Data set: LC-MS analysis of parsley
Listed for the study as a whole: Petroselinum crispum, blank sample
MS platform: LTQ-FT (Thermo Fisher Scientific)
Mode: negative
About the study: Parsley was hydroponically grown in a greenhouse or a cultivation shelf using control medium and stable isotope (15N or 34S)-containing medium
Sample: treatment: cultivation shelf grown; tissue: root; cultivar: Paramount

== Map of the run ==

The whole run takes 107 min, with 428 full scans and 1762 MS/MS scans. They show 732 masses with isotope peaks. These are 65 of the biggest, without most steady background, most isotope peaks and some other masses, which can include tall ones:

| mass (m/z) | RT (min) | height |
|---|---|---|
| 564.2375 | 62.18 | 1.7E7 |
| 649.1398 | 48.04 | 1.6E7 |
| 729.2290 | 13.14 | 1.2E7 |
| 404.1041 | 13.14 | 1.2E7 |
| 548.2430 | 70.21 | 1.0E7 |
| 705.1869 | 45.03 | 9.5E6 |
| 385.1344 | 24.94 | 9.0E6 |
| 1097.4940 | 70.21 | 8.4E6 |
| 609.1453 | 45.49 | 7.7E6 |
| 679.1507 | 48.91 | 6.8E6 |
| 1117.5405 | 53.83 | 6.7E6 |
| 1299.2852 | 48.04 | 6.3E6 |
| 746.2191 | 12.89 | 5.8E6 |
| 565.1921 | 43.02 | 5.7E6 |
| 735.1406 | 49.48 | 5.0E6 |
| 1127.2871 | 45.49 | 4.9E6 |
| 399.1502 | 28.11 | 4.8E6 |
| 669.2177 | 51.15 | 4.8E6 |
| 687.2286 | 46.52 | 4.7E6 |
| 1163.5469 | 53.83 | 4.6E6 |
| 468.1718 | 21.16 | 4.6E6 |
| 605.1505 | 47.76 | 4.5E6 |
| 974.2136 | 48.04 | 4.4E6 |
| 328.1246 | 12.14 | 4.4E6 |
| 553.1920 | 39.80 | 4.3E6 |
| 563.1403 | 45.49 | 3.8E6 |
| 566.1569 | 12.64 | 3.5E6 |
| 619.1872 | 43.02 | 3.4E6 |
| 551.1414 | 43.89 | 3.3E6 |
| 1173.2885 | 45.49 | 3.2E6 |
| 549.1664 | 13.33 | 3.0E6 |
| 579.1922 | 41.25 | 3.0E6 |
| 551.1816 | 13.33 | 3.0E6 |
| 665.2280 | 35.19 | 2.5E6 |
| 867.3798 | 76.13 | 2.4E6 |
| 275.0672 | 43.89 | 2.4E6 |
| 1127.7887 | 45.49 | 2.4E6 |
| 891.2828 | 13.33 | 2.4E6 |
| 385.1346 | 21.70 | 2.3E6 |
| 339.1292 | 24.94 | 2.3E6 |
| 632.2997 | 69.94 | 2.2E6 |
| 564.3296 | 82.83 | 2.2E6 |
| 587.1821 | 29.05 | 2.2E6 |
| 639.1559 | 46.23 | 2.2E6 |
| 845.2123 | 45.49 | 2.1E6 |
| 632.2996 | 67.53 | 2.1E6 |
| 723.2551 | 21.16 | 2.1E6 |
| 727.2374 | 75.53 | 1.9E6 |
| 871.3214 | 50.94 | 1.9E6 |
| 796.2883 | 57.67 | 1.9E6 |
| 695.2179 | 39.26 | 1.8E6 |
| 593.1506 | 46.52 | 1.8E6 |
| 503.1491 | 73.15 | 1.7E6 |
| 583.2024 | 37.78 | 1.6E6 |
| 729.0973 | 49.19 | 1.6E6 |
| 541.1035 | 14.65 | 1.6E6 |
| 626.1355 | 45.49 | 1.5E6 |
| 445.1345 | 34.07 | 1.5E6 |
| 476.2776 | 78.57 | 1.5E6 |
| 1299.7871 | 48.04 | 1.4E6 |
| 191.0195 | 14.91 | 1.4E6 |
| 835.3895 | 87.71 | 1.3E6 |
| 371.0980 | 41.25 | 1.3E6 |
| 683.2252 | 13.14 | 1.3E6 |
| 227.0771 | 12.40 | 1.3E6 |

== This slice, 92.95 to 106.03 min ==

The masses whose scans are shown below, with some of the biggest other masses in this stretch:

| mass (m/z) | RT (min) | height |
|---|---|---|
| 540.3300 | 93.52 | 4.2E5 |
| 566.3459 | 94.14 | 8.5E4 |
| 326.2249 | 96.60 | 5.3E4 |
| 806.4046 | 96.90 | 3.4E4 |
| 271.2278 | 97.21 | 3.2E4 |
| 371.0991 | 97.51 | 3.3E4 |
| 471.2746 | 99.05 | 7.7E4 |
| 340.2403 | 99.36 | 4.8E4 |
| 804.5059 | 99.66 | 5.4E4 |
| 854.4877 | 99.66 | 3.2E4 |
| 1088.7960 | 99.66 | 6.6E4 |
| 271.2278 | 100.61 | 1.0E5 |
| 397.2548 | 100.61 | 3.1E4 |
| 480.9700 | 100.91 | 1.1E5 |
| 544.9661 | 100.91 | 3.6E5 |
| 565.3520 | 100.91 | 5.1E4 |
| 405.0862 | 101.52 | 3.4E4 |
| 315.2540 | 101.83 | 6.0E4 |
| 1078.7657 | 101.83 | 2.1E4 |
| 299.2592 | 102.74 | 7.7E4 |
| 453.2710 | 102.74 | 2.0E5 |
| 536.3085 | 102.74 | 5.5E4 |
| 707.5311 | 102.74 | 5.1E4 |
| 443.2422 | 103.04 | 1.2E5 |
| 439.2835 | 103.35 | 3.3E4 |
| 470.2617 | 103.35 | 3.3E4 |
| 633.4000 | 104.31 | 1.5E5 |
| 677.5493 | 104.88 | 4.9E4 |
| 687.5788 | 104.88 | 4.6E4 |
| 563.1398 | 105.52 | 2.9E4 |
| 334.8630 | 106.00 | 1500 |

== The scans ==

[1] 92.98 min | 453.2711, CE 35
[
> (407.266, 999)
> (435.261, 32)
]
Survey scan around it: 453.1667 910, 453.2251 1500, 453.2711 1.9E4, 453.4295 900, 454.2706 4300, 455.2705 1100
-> Precursor loses CH2O2 to 407.266. Formula candidates: C21H41O10- 0.66; C22H37N4O6- 0.34.

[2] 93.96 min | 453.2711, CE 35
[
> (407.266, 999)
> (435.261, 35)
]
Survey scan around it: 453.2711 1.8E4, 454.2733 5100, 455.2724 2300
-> Precursor loses CH2O2 to 407.266. Formula candidates: C22H37N4O6- 0.67.

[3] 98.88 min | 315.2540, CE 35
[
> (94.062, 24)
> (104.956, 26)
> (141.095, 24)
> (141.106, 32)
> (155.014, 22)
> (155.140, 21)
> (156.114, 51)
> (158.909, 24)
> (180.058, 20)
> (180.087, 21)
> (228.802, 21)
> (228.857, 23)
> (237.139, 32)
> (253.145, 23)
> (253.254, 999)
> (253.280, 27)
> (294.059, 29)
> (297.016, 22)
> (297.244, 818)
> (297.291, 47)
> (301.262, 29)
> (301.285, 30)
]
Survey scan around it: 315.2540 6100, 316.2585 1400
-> Composition C18H35O4-; not identified further. Another ion of the same compound would help confirm this. (p = 0.93).
Annotated peaks: m/z 253.254 C17H33O- (CH2O3 lost); m/z 297.244 C18H33O3- (H2O lost)

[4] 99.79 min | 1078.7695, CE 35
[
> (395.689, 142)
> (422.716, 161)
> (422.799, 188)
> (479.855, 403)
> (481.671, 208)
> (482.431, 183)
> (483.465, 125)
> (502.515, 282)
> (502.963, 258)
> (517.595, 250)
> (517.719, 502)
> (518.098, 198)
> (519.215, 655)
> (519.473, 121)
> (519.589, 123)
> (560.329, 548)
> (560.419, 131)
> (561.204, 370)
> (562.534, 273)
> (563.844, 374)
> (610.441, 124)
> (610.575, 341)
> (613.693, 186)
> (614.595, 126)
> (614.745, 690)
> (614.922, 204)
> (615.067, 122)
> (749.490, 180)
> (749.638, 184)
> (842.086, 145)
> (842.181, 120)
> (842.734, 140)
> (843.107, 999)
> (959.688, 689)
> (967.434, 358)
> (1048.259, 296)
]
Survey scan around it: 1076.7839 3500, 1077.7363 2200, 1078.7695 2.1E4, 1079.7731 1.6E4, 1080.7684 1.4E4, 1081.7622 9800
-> Ion formula probably C61H109NO12P-. Much of the strong signal is not assigned to this ion.

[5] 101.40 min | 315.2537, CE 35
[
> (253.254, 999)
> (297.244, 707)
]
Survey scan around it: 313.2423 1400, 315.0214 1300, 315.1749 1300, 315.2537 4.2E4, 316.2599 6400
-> Ion C18H35O4-, likely [M-H]- of C18H36O4; structure open. (p = 0.72).
Possible structures for C18H36O4 [M-H]- (probability): 18-hydroperoxyoctadecanoic acid, O=C(O)CCCCCCCCCCCCCCCCCOO (16%); 10-hydroperoxyoctadecanoic acid, CCCCCCCCC(CCCCCCCCC(=O)O)OO (5%); 12-hydroperoxyoctadecanoic acid, CCCCCCC(CCCCCCCCCCC(=O)O)OO (5%); 13-hydroperoxyoctadecanoic acid, CCCCCC(CCCCCCCCCCCC(=O)O)OO (4%); none of these (70%)
Annotated peaks: m/z 253.254 C17H33O- (CH2O3 lost); m/z 297.244 C18H33O3- (H2O lost)

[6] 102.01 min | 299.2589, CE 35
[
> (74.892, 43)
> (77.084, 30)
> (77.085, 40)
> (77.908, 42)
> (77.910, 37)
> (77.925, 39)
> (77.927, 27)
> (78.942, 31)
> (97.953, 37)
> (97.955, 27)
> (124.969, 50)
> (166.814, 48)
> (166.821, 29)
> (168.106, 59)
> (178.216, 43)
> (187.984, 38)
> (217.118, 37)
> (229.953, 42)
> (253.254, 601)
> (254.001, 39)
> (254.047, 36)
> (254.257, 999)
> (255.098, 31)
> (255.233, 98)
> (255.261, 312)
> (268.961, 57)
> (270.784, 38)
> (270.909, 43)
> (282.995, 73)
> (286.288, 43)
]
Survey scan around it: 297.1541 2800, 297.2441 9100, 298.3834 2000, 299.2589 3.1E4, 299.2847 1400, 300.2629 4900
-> Ion formula probably C18H35O3-. Much of the strong signal is not assigned to this ion.

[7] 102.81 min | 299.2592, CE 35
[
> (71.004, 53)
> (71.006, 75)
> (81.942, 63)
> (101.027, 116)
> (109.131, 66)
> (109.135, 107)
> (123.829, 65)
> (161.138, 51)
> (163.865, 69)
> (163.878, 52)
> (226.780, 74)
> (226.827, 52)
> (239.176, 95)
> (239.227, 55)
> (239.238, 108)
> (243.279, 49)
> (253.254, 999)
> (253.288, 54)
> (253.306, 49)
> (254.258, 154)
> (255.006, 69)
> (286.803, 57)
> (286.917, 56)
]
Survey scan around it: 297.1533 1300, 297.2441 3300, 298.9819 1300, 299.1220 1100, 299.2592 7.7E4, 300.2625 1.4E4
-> Composition C18H35O3-; not identified further. (p = 0.97).
Annotated peaks: m/z 239.238 C16H31O- (C2H4O2 lost); m/z 253.254 C17H33O- (CH2O2 lost)

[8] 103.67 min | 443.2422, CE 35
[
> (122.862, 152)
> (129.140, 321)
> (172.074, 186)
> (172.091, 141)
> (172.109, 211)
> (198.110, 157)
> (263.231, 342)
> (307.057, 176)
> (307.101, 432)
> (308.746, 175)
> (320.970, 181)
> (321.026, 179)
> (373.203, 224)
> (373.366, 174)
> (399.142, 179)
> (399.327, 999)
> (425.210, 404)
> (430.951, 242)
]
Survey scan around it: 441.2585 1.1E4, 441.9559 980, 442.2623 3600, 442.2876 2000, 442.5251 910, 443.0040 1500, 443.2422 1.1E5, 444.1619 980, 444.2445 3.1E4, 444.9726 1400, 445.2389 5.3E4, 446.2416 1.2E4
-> Unknown.

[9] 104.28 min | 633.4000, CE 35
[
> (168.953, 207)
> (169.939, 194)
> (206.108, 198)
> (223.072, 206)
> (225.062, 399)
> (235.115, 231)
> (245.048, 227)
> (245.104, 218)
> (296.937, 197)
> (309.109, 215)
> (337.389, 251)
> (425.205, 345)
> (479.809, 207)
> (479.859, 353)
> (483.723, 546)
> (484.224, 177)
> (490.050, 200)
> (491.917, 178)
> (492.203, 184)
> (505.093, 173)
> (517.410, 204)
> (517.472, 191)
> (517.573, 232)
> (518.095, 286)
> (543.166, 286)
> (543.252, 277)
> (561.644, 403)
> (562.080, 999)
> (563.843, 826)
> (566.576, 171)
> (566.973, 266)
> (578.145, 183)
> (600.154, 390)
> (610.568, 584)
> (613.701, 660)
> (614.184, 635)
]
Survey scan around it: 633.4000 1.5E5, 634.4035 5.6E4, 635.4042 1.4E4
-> Ion formula probably C36H57O9-. Much of the strong signal is not assigned to this ion.

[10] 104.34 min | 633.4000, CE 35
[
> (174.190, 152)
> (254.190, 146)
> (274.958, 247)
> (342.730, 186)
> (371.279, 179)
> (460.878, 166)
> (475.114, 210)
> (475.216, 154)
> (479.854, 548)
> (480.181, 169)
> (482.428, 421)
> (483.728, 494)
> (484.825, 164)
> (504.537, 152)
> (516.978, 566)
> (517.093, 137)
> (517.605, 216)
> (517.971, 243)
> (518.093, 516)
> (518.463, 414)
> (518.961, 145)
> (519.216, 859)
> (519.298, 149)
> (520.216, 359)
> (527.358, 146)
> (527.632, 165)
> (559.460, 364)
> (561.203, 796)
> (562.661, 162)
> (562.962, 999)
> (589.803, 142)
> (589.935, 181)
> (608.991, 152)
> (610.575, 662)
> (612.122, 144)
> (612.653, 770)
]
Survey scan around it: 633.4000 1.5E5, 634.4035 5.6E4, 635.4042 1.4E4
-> Ion formula probably C36H57O9-. Much of the strong signal is not assigned to this ion.

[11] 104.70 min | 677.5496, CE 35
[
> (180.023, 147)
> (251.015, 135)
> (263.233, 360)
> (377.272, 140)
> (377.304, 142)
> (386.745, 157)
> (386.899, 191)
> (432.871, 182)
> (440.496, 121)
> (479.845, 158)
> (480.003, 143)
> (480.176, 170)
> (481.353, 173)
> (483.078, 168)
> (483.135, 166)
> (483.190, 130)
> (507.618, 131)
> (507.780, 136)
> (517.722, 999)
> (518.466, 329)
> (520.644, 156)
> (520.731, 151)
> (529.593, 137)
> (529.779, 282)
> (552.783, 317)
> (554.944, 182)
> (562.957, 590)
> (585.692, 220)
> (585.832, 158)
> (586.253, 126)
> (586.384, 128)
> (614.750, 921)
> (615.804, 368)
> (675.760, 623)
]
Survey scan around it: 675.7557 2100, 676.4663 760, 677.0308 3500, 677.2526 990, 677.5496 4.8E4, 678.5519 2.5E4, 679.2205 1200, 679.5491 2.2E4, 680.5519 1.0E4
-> Reads as inorganic or metal-containing ion. (p = 0.65)

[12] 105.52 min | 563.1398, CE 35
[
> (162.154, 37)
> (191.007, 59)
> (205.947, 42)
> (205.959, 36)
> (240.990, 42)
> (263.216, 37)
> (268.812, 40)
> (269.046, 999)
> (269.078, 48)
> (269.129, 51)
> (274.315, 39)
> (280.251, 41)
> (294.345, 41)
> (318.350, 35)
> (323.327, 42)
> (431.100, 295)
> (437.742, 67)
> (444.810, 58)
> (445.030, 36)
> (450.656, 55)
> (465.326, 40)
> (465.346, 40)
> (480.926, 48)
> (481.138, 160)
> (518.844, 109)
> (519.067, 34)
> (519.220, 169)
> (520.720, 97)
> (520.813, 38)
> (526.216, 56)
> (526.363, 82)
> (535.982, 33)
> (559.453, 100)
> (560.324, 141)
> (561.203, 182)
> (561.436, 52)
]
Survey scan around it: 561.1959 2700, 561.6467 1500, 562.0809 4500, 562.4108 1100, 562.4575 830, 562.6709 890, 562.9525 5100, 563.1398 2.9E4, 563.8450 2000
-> Composition C26H27O14-; not identified further. (p = 0.98).
Possible structures for C26H28O14 [M-H]- (probability): Apiin, O=c1cc(-c2ccc(O)cc2)oc2cc(OC3OC(CO)C(O)C(O)C3OC3OCC(O)(CO)C3O)cc(O)c12 (6%); O=c1cc(OC2OC(CO)C(O)C(O)C2OC2OCC(O)(CO)C2O)cc2oc(-c3ccc(O)cc3)cc(O)c1-2 (4%); O=c1cc(-c2ccc(O)cc2)oc2cc(OC3OC(CO)C(OC4OCC(O)(CO)C4O)C(O)C3O)cc(O)c12 (4%); none of these (86%)
Annotated peaks: m/z 269.046 C15H9O5-; m/z 431.100 C21H19O10-

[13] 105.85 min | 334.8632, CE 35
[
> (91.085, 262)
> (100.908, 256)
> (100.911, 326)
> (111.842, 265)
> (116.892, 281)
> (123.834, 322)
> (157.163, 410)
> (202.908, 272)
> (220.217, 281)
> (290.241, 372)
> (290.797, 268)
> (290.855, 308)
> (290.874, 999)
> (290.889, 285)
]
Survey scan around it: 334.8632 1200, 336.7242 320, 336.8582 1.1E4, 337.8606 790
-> Reads as inorganic or metal-containing ion. (p = 0.65)

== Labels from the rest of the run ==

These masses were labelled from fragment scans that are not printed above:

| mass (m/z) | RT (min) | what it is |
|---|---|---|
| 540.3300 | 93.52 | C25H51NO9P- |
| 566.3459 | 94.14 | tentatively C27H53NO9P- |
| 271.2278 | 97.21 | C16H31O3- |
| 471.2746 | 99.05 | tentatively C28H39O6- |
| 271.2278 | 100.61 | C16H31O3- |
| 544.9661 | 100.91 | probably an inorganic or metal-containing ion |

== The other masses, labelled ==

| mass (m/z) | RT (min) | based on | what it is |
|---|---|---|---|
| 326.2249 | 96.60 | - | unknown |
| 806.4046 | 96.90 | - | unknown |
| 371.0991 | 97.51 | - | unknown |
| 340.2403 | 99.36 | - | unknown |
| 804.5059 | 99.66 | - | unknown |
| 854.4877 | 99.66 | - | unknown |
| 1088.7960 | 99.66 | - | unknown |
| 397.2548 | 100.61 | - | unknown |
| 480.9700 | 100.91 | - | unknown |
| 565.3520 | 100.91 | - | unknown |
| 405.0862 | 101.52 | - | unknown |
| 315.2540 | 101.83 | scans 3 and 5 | probably C18H36O4 [M-H]- |
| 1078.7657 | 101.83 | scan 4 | tentatively C61H109NO12P- (the spectrum may be mixed) |
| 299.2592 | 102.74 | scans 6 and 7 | tentatively C18H35O3- (the spectrum may be mixed) |
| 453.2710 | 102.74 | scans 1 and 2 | unknown |
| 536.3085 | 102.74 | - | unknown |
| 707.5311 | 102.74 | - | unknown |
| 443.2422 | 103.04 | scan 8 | unknown |
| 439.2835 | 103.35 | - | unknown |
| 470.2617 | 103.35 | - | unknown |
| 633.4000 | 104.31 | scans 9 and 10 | tentatively C36H57O9- (the spectrum may be mixed) |
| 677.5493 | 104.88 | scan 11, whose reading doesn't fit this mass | unknown |
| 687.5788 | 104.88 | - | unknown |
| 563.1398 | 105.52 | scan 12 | C26H27O14- |
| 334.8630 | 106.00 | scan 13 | probably an inorganic or metal-containing ion |